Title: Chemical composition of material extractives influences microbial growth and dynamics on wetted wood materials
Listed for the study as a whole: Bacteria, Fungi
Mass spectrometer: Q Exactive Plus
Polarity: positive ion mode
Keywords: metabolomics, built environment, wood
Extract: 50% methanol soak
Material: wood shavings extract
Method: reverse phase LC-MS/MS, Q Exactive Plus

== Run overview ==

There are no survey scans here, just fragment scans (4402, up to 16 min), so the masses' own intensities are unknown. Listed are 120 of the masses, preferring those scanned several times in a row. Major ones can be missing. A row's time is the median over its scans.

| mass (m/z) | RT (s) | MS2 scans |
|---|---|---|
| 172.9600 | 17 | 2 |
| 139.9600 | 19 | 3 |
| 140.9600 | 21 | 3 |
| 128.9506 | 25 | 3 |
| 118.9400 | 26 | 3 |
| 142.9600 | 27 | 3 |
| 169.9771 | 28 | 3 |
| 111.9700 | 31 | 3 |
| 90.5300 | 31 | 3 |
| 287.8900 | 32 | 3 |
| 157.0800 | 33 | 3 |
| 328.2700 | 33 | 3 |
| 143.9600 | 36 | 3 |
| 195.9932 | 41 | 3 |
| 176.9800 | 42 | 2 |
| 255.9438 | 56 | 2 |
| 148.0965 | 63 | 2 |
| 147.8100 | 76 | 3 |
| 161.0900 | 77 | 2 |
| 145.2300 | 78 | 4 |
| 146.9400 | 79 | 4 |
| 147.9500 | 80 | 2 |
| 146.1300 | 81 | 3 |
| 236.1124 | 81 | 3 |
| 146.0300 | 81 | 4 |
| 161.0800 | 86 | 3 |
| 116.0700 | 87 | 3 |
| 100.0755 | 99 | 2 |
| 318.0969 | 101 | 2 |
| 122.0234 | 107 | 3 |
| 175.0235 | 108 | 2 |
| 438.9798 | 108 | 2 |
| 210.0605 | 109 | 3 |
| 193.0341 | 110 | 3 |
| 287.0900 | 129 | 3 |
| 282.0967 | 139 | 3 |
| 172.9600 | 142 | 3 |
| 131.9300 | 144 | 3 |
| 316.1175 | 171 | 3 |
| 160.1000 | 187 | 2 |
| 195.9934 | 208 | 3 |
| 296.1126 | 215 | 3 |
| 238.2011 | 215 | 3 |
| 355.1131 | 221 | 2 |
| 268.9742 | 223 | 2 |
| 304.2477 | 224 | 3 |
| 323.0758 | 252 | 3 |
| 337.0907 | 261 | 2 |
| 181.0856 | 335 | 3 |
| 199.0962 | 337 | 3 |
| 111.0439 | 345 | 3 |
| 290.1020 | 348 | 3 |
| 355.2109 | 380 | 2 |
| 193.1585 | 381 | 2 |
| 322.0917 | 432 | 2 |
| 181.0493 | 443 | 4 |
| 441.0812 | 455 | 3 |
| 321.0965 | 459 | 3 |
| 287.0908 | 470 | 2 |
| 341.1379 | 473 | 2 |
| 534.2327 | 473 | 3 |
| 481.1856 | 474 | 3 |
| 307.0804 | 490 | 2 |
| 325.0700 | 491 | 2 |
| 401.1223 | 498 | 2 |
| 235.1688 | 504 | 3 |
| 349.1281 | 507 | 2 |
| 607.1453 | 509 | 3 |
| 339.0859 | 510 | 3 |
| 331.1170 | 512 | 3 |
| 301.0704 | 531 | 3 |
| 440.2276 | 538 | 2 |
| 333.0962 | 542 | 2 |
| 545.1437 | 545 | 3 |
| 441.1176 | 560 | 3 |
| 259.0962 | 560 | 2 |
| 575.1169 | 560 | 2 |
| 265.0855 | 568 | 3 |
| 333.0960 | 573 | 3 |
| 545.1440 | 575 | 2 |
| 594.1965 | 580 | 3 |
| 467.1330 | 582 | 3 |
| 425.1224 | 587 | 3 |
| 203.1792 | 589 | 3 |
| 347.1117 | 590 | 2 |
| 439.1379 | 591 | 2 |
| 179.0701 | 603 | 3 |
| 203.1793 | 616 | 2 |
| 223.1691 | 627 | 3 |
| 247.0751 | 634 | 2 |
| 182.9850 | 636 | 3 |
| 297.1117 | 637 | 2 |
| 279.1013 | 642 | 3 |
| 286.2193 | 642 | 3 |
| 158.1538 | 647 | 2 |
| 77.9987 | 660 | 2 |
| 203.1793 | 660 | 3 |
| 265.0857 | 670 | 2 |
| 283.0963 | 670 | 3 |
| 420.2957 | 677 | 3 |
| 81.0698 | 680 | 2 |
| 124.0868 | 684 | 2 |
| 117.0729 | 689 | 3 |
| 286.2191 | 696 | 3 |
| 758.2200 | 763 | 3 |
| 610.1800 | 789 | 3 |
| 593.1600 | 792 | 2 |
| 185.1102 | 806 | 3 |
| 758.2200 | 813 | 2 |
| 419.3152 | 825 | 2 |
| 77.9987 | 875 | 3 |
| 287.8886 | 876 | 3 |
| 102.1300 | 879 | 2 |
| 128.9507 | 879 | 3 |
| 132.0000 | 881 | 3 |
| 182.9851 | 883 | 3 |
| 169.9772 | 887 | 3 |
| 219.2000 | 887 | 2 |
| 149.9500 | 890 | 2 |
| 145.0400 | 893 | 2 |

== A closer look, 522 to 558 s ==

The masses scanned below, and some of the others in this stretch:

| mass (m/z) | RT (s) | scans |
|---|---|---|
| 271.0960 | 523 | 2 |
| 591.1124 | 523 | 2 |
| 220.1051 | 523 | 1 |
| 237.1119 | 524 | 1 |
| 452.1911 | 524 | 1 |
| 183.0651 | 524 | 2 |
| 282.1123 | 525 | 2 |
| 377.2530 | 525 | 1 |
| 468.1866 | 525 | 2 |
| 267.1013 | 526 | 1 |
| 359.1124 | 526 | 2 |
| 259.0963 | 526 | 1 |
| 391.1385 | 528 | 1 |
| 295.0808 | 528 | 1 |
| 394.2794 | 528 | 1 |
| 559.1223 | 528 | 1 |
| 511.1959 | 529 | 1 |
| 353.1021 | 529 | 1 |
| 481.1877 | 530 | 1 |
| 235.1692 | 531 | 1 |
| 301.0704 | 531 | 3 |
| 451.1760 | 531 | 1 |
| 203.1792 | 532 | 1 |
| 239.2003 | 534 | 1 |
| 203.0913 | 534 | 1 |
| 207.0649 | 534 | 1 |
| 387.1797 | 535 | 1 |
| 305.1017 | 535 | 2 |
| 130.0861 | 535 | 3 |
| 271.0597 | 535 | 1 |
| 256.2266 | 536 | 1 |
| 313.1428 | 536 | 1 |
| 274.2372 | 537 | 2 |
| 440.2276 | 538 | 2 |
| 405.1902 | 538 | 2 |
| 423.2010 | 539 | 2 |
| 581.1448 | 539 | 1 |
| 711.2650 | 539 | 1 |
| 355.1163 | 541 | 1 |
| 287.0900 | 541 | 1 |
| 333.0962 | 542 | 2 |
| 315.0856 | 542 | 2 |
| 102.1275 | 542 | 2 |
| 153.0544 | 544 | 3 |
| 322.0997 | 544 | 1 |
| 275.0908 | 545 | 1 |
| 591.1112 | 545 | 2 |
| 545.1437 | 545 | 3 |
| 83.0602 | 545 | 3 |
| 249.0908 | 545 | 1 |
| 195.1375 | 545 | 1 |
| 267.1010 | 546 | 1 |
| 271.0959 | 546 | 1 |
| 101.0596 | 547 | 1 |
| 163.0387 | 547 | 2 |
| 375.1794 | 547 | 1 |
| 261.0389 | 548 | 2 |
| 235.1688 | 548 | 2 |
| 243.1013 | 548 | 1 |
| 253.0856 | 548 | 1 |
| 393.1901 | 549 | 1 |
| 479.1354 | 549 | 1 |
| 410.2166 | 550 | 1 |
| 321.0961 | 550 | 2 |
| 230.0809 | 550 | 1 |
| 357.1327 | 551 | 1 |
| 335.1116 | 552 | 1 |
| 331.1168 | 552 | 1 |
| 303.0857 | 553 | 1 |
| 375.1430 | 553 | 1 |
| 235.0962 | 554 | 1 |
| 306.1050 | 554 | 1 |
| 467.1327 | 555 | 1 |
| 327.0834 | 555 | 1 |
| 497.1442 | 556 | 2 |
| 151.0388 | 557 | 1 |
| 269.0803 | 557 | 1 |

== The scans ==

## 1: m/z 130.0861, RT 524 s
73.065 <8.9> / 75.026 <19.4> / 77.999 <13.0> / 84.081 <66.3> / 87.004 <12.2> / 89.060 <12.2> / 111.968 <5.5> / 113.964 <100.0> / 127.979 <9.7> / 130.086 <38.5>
C6H12NO2+; most likely C6H11NO2 as [M+H]+. No structure assigned.

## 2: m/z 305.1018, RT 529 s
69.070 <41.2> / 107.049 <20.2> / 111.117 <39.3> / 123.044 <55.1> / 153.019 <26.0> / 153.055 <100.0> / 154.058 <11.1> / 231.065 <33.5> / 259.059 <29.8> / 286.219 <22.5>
Ion formula C16H17O6+; adduct and structure open. Confidence 1.00.
Fragment ions:
- 69.070 C5H9+
- 107.049 C7H7O+ loss of C9H10O5
- 123.044 C7H7O2+ loss of C9H10O4
- 153.019 C7H5O4+ loss of C9H12O2
- 153.055 C8H9O3+ loss of C8H8O3
- 231.065 C13H11O4+ loss of C3H6O2
- 259.059 C14H11O5+ loss of C2H6O

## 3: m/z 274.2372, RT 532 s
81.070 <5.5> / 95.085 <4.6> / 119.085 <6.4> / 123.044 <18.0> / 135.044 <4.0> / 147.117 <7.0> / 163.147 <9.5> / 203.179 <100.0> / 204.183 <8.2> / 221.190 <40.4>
C15H32NO3+; most likely C15H28O3 as [M+NH4]+. No structure assigned. Confidence 0.92. Likely class: Prenol lipids.
Fragment ions:
- 81.070 C6H9+
- 95.085 C7H11+
- 119.085 C9H11+
- 147.117 C11H15+
- 163.147 C12H19+
- 203.179 C15H23+
- 221.190 C15H25O+ loss of 2 H2O + NH3

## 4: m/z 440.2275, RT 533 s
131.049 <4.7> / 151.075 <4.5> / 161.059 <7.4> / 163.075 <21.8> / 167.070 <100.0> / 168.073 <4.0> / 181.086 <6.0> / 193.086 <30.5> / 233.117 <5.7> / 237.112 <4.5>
[M+NH4]+ of C22H30O8; best candidate, uncertain: 5,5'-Dimethoxysecoisolariciresinol, COc1cc(CC(CO)C(CO)Cc2cc(OC)c(O)c(OC)c2)cc(OC)c1O. Confidence 0.54. Likely class: Dibenzylbutane lignans.
Structure candidates for C22H30O8 [M+NH4]+, most likely first:
- 5,5'-Dimethoxysecoisolariciresinol, COc1cc(CC(CO)C(CO)Cc2cc(OC)c(O)c(OC)c2)cc(OC)c1O: 0.54
- something else: 0.46
Fragment ions:
- 131.049 C9H7O+
- 151.075 C9H11O2+
- 161.059 C10H9O2+
- 163.075 C10H11O2+
- 167.070 C9H11O3+
- 181.086 C10H13O3+
- 193.086 C11H13O3+
- 233.117 C14H17O3+
- 237.112 C13H17O4+

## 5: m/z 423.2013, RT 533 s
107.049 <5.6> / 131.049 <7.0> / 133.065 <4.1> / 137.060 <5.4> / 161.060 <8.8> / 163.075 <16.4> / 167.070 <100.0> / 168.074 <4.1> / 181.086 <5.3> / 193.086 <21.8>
Comes out with scan 4, and together they fit one molecule, C22H30O8, as [M+NH4]+ there and [M+H]+ here. [M+H]+ of C22H30O8; best candidate, uncertain: 5,5'-Dimethoxysecoisolariciresinol, COc1cc(CC(CO)C(CO)Cc2cc(OC)c(O)c(OC)c2)cc(OC)c1O. Confidence 0.56. Likely class: Dibenzylbutane lignans.
Structure candidates for C22H30O8 [M+H]+, most likely first:
- 5,5'-Dimethoxysecoisolariciresinol, COc1cc(CC(CO)C(CO)Cc2cc(OC)c(O)c(OC)c2)cc(OC)c1O: 0.56
- COc1cc(CC(O)C(O)CC(O)CCc2cc(OC)c(O)c(OC)c2)ccc1O: 0.04
- something else: 0.40
Fragment ions:
- 107.049 C7H7O+
- 131.049 C9H7O+
- 133.065 C9H9O+
- 137.060 C8H9O2+
- 161.060 C10H9O2+
- 163.075 C10H11O2+
- 167.070 C9H11O3+
- 181.086 C10H13O3+
- 193.086 C11H13O3+

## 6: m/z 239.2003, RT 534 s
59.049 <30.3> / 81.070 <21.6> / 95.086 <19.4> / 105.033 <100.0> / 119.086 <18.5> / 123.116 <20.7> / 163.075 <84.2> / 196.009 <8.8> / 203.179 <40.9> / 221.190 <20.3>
C15H27O2+; most likely C15H26O2 as [M+H]+. No structure assigned.

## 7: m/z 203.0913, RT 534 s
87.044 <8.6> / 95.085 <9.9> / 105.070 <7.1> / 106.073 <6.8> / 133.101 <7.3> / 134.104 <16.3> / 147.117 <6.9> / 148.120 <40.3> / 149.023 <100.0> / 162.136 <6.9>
Low-mass fragments fit 133.101 C10H13+, 95.085 C7H11+, 87.044 C4H7O2+.

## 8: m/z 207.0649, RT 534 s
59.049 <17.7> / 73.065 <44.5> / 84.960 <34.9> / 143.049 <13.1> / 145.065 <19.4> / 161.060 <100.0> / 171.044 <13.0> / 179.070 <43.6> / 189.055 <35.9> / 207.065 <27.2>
Ion formula C11H11O4+; adduct and structure open. Confidence 1.00.
Fragment ions:
- 59.049 C3H7O+ loss of C8H4O3
- 143.049 C10H7O+ loss of CH2O2 + H2O
- 145.065 C10H9O+ loss of CH2O3
- 161.060 C10H9O2+ loss of CH2O2
- 171.044 C11H7O2+ loss of 2 H2O
- 179.070 C10H11O3+ loss of CO
- 189.055 C11H9O3+ loss of H2O
- 207.065 C11H11O4+ (precursor)

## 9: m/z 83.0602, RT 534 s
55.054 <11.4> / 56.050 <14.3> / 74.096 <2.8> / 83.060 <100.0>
C4H7N2+; most likely C4H6N2 as [M+H]+. No structure assigned. Confidence 0.96.
Structure candidates for C4H6N2 [M+H]+, most likely first:
- Fomepizole, Cc1cn[nH]c1: 0.38
- 4-methylimidazole, Cc1cnc[nH]1: 0.07
- something else: 0.55
Fragment ions:
- 56.050 C3H6N+ loss of HCN
- 83.060 C4H7N2+ (precursor)

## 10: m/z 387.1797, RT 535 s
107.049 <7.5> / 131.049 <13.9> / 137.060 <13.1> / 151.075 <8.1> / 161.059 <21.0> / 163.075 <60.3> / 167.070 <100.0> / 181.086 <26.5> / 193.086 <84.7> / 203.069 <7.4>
Appears at about the same time as scan 4, and the two masses fit one molecule, C22H30O8, as [M+NH4]+ there and [M+H-2H2O]+ here. The ion is then C22H27O6+.
Structure candidates for C22H28O7 [M+H-H2O]+, most likely first:
- COCC=Cc1ccc(OC(CO)Cc2cc(OC)c(O)c(OC)c2)c(OC)c1 (in silico): 0.12
- COCC=Cc1ccc(OC(COC)C(O)c2ccc(O)c(OC)c2)c(OC)c1: 0.08
- something else: 0.80
Fragment ions:
- 107.049 C7H7O+
- 131.049 C9H7O+
- 137.060 C8H9O2+
- 151.075 C9H11O2+
- 161.059 C10H9O2+
- 163.075 C10H11O2+
- 167.070 C9H11O3+
- 181.086 C10H13O3+
- 193.086 C11H13O3+ loss of C11H14O3
- 203.069 C12H11O3+ loss of C10H16O3

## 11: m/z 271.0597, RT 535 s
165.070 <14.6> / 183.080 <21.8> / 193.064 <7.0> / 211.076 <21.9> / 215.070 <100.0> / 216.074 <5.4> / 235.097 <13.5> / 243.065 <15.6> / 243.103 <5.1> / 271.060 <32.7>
Ion formula C15H11O5+; adduct and structure open. Confidence 1.00.
Fragment ions:
- 165.070 C13H9+ loss of C2H2O5
- 183.080 C13H11O+ loss of C2O4
- 193.064 C14H9O+ loss of CH2O4
- 215.070 C13H11O3+ loss of C2O2
- 243.065 C14H11O4+ loss of CO
- 271.060 C15H11O5+ (precursor)

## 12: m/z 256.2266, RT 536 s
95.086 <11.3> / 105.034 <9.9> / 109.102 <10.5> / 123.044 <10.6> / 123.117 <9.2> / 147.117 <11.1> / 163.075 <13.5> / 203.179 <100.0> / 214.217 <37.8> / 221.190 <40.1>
Comes out with scan 6, and the two masses fit one molecule, C15H26O2, as [M+H]+ there and [M+NH4]+ here. So this ion is probably C15H30NO2+.
Fragment ions:
- 95.086 C7H11+ loss of C8H19NO2
- 109.102 C8H13+ loss of C7H17NO2
- 123.117 C9H15+ loss of C6H15NO2
- 203.179 C15H23+ loss of 2 H2O + NH3
- 214.217 C13H28NO+ loss of C2H2O
- 221.190 C15H25O+ loss of H2O + NH3

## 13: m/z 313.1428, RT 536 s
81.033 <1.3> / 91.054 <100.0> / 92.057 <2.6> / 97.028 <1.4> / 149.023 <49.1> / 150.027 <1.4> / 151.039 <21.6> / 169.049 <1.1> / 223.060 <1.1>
Ion formula C19H21O4+; adduct and structure open. Confidence 1.00. Likely class: Benzene and substituted derivatives.
Fragment ions:
- 91.054 C7H7+
- 149.023 C8H5O3+ loss of C11H16O
- 151.039 C8H7O3+ loss of C11H14O

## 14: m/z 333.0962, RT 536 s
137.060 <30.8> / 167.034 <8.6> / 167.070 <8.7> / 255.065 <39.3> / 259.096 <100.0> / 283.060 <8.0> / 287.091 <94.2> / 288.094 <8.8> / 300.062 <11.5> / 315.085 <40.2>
C17H17O7+; most likely C17H16O7 as [M+H]+. No structure assigned. Confidence 0.99.
Fragment ions:
- 137.060 C8H9O2+ loss of C9H8O5
- 167.034 C8H7O4+ loss of C9H10O3
- 167.070 C9H11O3+ loss of C8H6O4
- 255.065 C15H11O4+ loss of C2H6O3
- 259.096 C15H15O4+ loss of C2H2O3
- 283.060 C16H11O5+
- 287.091 C16H15O5+ loss of CH2O2
- 300.062 C16H12O6+•
- 315.085 C17H15O6+ loss of H2O

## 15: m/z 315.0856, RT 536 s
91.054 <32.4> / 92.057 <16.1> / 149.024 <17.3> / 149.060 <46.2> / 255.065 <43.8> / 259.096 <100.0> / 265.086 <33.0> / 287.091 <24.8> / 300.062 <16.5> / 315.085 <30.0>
Appears at about the same time as scan 14, and the two masses fit one molecule, C17H16O7, as [M+H]+ there and [M+H-H2O]+ here. So this ion is probably C17H15O6+.
Fragment ions:
- 91.054 C7H7+
- 149.024 C8H5O3+ loss of C9H10O3
- 149.060 C9H9O2+ loss of C8H6O4
- 255.065 C15H11O4+ loss of C2H4O2
- 259.096 C15H15O4+ loss of C2O2
- 287.091 C16H15O5+ loss of CO
- 300.062 C16H12O6+•
- 315.085 C17H15O6+ (precursor)

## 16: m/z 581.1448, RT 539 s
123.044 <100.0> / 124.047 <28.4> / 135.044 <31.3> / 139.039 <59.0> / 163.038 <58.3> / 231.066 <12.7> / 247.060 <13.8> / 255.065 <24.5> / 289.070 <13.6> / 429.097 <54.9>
Low-mass fragments fit 139.039 C7H7O3+, 123.044 C7H7O2+.

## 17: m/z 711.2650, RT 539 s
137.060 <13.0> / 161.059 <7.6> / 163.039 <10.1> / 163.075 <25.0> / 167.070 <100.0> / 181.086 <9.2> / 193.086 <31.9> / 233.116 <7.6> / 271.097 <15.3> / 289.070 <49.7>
Tentative formulas, best first: C38H39N4O10+ 0.13.

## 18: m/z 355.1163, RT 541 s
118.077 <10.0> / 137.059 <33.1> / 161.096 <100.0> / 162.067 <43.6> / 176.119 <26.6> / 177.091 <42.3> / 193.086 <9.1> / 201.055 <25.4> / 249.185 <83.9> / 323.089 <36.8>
C20H19O6+; most likely C20H18O6 as [M+H]+. No structure assigned. This scan alone may not settle the call. Confidence 0.73.
Fragment ions:
- 118.077 C9H10+•
- 137.059 C8H9O2+
- 161.096 C11H13O+ loss of C9H6O5
- 162.067 C10H10O2+•
- 177.091 C11H13O2+ loss of C9H6O4
- 193.086 C11H13O3+ loss of C9H6O3
- 201.055 C12H9O3+ loss of C8H10O3

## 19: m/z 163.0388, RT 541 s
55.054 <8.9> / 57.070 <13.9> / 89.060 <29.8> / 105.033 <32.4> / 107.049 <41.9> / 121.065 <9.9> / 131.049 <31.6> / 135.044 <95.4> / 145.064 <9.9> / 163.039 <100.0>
Ion formula C9H7O3+; adduct and structure open. Possibly formed in the source. Confidence 1.00.
Fragment ions:
- 105.033 C7H5O+ loss of C2H2O2
- 107.049 C7H7O+ loss of C2O2
- 135.044 C8H7O2+ loss of CO
- 163.039 C9H7O3+ (precursor)

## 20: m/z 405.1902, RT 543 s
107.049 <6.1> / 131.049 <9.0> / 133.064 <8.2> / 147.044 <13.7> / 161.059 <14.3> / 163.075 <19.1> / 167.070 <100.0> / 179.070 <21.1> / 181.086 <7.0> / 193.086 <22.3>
Elutes with scan 4, and together they fit one molecule, C22H30O8, as [M+NH4]+ there and [M+H-H2O]+ here. That would make the ion C22H29O7+.
Fragment ions:
- 107.049 C7H7O+
- 131.049 C9H7O+
- 133.064 C9H9O+
- 147.044 C9H7O2+
- 161.059 C10H9O2+
- 163.075 C10H11O2+
- 167.070 C9H11O3+
- 179.070 C10H11O3+
- 181.086 C10H13O3+
- 193.086 C11H13O3+

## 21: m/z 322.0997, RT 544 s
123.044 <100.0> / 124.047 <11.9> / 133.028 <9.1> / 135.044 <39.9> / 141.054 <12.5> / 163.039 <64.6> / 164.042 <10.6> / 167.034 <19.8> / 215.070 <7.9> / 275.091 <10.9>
C16H17O7+; most likely C16H16O7 as [M+H]+. No structure assigned. What was isolated is the M+1 isotope of that ion. Confidence 0.86.

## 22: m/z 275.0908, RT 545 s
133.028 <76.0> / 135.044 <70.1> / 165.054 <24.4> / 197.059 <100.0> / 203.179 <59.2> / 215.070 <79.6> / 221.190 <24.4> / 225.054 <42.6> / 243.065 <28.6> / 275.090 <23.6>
C15H15O5+; most likely C15H14O5 as [M+H]+. No structure assigned. Confidence 0.82.
Structure candidates for C15H14O5 [M+H]+, most likely first:
- COc1c(O)cc(C=Cc2cc(O)cc(O)c2)cc1O: 0.41
- COc1c(O)cc(C=Cc2c(O)cccc2O)cc1O: 0.06
- COc1c(O)ccc(C=Cc2cc(O)cc(O)c2)c1O: 0.05
- something else: 0.48
Fragment ions:
- 133.028 C8H5O2+ loss of C7H10O3
- 135.044 C8H7O2+ loss of C7H8O3
- 165.054 C9H9O3+ loss of C6H6O2
- 197.059 C13H9O2+ loss of C2H6O3
- 215.070 C13H11O3+ loss of C2H4O2
- 225.054 C14H9O3+
- 243.065 C14H11O4+ loss of CH4O
- 275.090 C15H15O5+ (precursor)

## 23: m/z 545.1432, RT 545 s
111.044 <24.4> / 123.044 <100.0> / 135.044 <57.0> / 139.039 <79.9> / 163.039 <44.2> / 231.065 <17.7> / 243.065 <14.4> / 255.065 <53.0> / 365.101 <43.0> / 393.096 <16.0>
Ion formula C30H25O10+; adduct and structure open. Confidence 1.00. Likely class: Flavonoids.
Fragment ions:
- 111.044 C6H7O2+
- 123.044 C7H7O2+
- 135.044 C8H7O2+
- 139.039 C7H7O3+
- 163.039 C9H7O3+
- 231.065 C13H11O4+
- 243.065 C14H11O4+
- 255.065 C15H11O4+
- 365.101 C21H17O6+ loss of C9H8O4
- 393.096 C22H17O7+ loss of C8H8O3

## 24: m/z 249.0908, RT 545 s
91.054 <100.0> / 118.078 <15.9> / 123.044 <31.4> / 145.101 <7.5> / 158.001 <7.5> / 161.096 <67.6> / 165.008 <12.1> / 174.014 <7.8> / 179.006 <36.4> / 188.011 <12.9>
Ion formula probably C17H13O2+.

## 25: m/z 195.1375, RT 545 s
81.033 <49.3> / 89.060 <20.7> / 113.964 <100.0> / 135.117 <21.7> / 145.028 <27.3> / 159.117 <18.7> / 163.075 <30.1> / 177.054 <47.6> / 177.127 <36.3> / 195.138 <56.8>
C12H19O2+; most likely C12H18O2 as [M+H]+. No structure assigned. Confidence 0.79.
Fragment ions:
- 81.033 C5H5O+ loss of C7H14O
- 135.117 C10H15+ loss of C2H4O2
- 159.117 C12H15+ loss of 2 H2O
- 177.127 C12H17O+ loss of H2O
- 195.138 C12H19O2+ (precursor)

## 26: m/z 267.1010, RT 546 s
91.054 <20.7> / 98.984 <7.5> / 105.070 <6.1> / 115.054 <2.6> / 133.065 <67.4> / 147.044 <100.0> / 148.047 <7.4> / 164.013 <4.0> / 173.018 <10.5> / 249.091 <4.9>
Ion formula C17H15O3+; adduct and structure open. Confidence 0.99.
Fragment ions:
- 91.054 C7H7+ loss of C10H8O3
- 105.070 C8H9+ loss of C9H6O3
- 133.065 C9H9O+ loss of C8H6O2
- 147.044 C9H7O2+ loss of C8H8O
- 249.091 C17H13O2+ loss of H2O

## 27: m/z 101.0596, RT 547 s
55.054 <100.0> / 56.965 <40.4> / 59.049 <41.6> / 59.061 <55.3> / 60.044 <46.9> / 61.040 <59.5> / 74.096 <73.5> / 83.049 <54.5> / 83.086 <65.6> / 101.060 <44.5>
Losses from the precursor: H2O to 83.049, C2H2O to 59.049, CH2O2 to 55.054. Low-mass fragments fit 83.049 C5H7O+, 60.044 C2H6NO+, 59.061 C2H7N2+, 59.049 C3H7O+, 55.054 C4H7+.

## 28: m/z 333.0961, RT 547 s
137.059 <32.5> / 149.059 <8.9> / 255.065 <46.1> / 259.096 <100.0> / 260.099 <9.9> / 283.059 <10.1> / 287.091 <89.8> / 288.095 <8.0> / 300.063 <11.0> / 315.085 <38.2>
C17H17O7+; most likely C17H16O7 as [M+H]+. No structure assigned. Confidence 0.99.
Fragment ions:
- 137.059 C8H9O2+ loss of C9H8O5
- 149.059 C9H9O2+ loss of C8H8O5
- 255.065 C15H11O4+ loss of C2H6O3
- 259.096 C15H15O4+ loss of C2H2O3
- 283.059 C16H11O5+
- 287.091 C16H15O5+ loss of CH2O2
- 300.063 C16H12O6+•
- 315.085 C17H15O6+ loss of H2O

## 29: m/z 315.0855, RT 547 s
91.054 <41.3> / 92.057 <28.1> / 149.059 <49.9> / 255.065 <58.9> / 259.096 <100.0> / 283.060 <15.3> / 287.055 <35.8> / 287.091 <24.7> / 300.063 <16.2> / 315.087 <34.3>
Appears at about the same time as scan 14, and the two masses fit one molecule, C17H16O7, as [M+H]+ there and [M+H-H2O]+ here. The ion is then C17H15O6+.
Fragment ions:
- 91.054 C7H7+
- 149.059 C9H9O2+ loss of C8H6O4
- 255.065 C15H11O4+ loss of C2H4O2
- 259.096 C15H15O4+ loss of C2O2
- 283.060 C16H11O5+ loss of CH4O
- 287.055 C15H11O6+ loss of C2H4
- 287.091 C16H15O5+ loss of CO
- 300.063 C16H12O6+•
- 315.087 C17H15O6+ (precursor)

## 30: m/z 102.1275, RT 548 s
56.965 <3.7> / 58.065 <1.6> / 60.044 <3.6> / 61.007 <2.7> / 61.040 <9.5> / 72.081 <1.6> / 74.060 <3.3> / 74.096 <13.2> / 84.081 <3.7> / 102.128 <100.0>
[M+H]+ of C6H15N; best candidate, uncertain: Triethylamine, CCN(CC)CC.

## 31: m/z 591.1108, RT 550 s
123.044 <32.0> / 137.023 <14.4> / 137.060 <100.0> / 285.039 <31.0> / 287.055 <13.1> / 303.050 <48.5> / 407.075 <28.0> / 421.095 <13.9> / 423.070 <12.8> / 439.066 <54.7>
C30H23O13+; most likely C30H22O13 as [M+H]+. No structure assigned. Confidence 0.91.
Fragment ions:
- 123.044 C7H7O2+
- 137.023 C7H5O3+
- 137.060 C8H9O2+
- 285.039 C15H9O6+
- 287.055 C15H11O6+
- 303.050 C15H11O7+
- 407.075 C22H15O8+ loss of C8H8O5
- 423.070 C22H15O9+ loss of C8H8O4
- 439.066 C22H15O10+ loss of C8H8O3

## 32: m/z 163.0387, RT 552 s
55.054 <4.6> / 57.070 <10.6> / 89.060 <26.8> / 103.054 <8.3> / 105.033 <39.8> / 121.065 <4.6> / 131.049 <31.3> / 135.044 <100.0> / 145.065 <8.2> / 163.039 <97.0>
Ion formula C9H7O3+; adduct and structure open. Possibly formed in the source. Confidence 1.00.
Fragment ions:
- 105.033 C7H5O+ loss of C2H2O2
- 135.044 C8H7O2+ loss of CO
- 163.039 C9H7O3+ (precursor)

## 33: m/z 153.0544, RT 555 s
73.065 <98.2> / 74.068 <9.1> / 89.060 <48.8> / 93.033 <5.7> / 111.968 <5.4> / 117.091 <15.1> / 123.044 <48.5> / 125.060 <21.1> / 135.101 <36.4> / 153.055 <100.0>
Ion formula C8H9O3+; adduct and structure open. Possibly formed in the source.

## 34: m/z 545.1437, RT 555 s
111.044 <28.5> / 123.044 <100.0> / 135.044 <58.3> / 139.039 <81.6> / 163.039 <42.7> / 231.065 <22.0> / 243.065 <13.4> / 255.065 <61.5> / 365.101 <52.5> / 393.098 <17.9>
Ion formula C30H25O10+; adduct and structure open. Confidence 1.00. Likely class: Flavonoids.
Fragment ions:
- 111.044 C6H7O2+
- 123.044 C7H7O2+
- 135.044 C8H7O2+
- 139.039 C7H7O3+
- 163.039 C9H7O3+
- 231.065 C13H11O4+
- 243.065 C14H11O4+
- 255.065 C15H11O4+
- 365.101 C21H17O6+ loss of C9H8O4
- 393.098 C22H17O7+ loss of C8H8O3

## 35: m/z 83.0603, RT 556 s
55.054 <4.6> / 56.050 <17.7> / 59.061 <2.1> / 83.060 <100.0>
C4H7N2+; most likely C4H6N2 as [M+H]+. No structure assigned. Confidence 0.98.
Structure candidates for C4H6N2 [M+H]+, most likely first:
- Fomepizole, Cc1cn[nH]c1: 0.38
- 1-Methylimidazole, Cn1ccnc1: 0.08
- 2-Methylimidazole, Cc1ncc[nH]1: 0.06
- something else: 0.48
Fragment ions:
- 56.050 C3H6N+ loss of HCN
- 83.060 C4H7N2+ (precursor)

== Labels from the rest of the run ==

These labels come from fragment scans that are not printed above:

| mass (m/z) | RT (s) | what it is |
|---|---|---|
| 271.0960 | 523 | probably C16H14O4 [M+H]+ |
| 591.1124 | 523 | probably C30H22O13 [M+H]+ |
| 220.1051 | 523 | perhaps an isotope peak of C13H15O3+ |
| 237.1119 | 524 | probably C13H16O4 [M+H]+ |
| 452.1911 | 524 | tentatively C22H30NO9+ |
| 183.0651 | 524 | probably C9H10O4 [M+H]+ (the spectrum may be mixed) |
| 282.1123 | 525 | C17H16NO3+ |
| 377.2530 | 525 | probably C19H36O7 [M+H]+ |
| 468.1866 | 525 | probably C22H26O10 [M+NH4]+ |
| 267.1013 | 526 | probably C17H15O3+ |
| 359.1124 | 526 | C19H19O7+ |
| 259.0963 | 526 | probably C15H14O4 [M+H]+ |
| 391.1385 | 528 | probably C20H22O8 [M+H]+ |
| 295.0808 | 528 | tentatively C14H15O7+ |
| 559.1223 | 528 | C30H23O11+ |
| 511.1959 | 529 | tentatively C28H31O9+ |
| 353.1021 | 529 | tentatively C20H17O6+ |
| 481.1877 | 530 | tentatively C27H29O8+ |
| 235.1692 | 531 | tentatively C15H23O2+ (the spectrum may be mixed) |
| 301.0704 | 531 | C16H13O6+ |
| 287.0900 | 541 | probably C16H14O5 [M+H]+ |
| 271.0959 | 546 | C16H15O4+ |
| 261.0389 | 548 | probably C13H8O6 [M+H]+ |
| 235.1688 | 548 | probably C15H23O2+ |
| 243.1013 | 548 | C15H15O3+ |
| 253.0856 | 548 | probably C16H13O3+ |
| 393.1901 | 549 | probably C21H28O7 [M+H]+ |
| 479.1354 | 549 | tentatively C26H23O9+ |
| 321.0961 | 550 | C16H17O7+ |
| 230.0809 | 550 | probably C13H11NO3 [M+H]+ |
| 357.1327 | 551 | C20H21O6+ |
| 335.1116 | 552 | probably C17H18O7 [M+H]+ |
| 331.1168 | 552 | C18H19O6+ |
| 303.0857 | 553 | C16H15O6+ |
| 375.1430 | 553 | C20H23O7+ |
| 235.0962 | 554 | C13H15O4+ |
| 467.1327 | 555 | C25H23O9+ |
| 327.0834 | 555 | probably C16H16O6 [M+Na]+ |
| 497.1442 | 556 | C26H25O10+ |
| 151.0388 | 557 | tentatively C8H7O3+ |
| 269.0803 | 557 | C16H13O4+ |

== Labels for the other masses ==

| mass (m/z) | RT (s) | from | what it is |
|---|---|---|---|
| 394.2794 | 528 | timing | probably [M+NH4]+ of the molecule that gives 377.2530 (C19H36O7) |
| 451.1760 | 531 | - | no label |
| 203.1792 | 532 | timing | probably [M+H-2H2O]+ of the molecule that gives 239.2003 (C15H26O2) |
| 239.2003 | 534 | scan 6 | probably C15H26O2 [M+H]+ |
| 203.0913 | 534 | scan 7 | no label |
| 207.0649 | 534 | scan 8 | C11H11O4+ |
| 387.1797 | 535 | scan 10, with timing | probably [M+H-2H2O]+ of the molecule that gives 423.2010 (tentatively 5,5'-Dimethoxysecoisolariciresinol) |
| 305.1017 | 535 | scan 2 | C16H17O6+ |
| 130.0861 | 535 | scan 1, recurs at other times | probably C6H11NO2 [M+H]+ (perhaps background, or a peak's tail) |
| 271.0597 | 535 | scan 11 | C15H11O5+ |
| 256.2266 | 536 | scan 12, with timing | probably [M+NH4]+ of the molecule that gives 239.2003 (C15H26O2) |
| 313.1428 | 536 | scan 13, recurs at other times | C19H21O4+ (perhaps background, or a peak's tail) |
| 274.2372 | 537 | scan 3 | probably C15H28O3 [M+NH4]+ |
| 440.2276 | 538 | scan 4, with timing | probably [M+NH4]+ of the molecule that gives 423.2010 (tentatively 5,5'-Dimethoxysecoisolariciresinol) |
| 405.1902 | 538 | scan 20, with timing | probably [M+H-H2O]+ of the molecule that gives 423.2010 (tentatively 5,5'-Dimethoxysecoisolariciresinol) |
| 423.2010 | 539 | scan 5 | tentatively 5,5'-Dimethoxysecoisolariciresinol, C22H30O8 [M+H]+ |
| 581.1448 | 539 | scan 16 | no label |
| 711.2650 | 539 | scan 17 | no label |
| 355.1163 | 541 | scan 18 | probably C20H18O6 [M+H]+ |
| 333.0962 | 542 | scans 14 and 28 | probably C17H16O7 [M+H]+ |
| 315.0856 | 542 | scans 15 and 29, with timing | probably [M+H-H2O]+ of the molecule that gives 333.0962 (C17H16O7) |
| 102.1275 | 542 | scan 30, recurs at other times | tentatively Triethylamine, C6H15N [M+H]+, usually a lab contaminant (perhaps background, or a peak's tail) |
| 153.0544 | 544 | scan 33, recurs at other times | probably C8H9O3+ (perhaps background, or a peak's tail) |
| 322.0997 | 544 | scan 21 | perhaps an isotope peak of C16H17O7+ |
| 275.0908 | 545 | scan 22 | probably C15H14O5 [M+H]+ |
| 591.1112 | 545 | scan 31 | probably C30H22O13 [M+H]+ |
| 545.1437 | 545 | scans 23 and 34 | C30H25O10+ |
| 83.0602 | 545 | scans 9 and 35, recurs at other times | probably C4H6N2 [M+H]+ (perhaps background, or a peak's tail) |
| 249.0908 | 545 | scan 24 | tentatively C17H13O2+ |
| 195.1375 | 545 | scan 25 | probably C12H18O2 [M+H]+ |
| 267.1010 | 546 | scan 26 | C17H15O3+ |
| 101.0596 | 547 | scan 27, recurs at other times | no label (perhaps background, or a peak's tail) |
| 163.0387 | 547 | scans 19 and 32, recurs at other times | C9H7O3+ (perhaps background, or a peak's tail) |
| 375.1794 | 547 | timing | probably [M+H-H2O]+ of the molecule that gives 393.1901 (C21H28O7) |
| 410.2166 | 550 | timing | probably [M+NH4]+ of the molecule that gives 393.1901 (C21H28O7) |
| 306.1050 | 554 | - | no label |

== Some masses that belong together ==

- At 525 s, 2 masses probably come from one molecule, C19H36O7: 377.2530 [M+H]+ and 394.2794 [M+NH4]+.
- At 534 s, 3 masses probably come from one molecule, C15H26O2: 239.2003 [M+H]+, 256.2266 [M+NH4]+ and 203.1792 [M+H-2H2O]+.
- At 539 s, 4 masses probably come from one molecule, tentatively 5,5'-Dimethoxysecoisolariciresinol (C22H30O8): 423.2010 [M+H]+, 440.2276 [M+NH4]+, 405.1902 [M+H-H2O]+ and 387.1797 [M+H-2H2O]+.
- At 542 s, 2 masses probably come from one molecule, C17H16O7: 333.0962 [M+H]+ and 315.0856 [M+H-H2O]+.
- At 549 s, 3 masses probably come from one molecule, C21H28O7: 393.1901 [M+H]+, 410.2166 [M+NH4]+ and 375.1794 [M+H-H2O]+.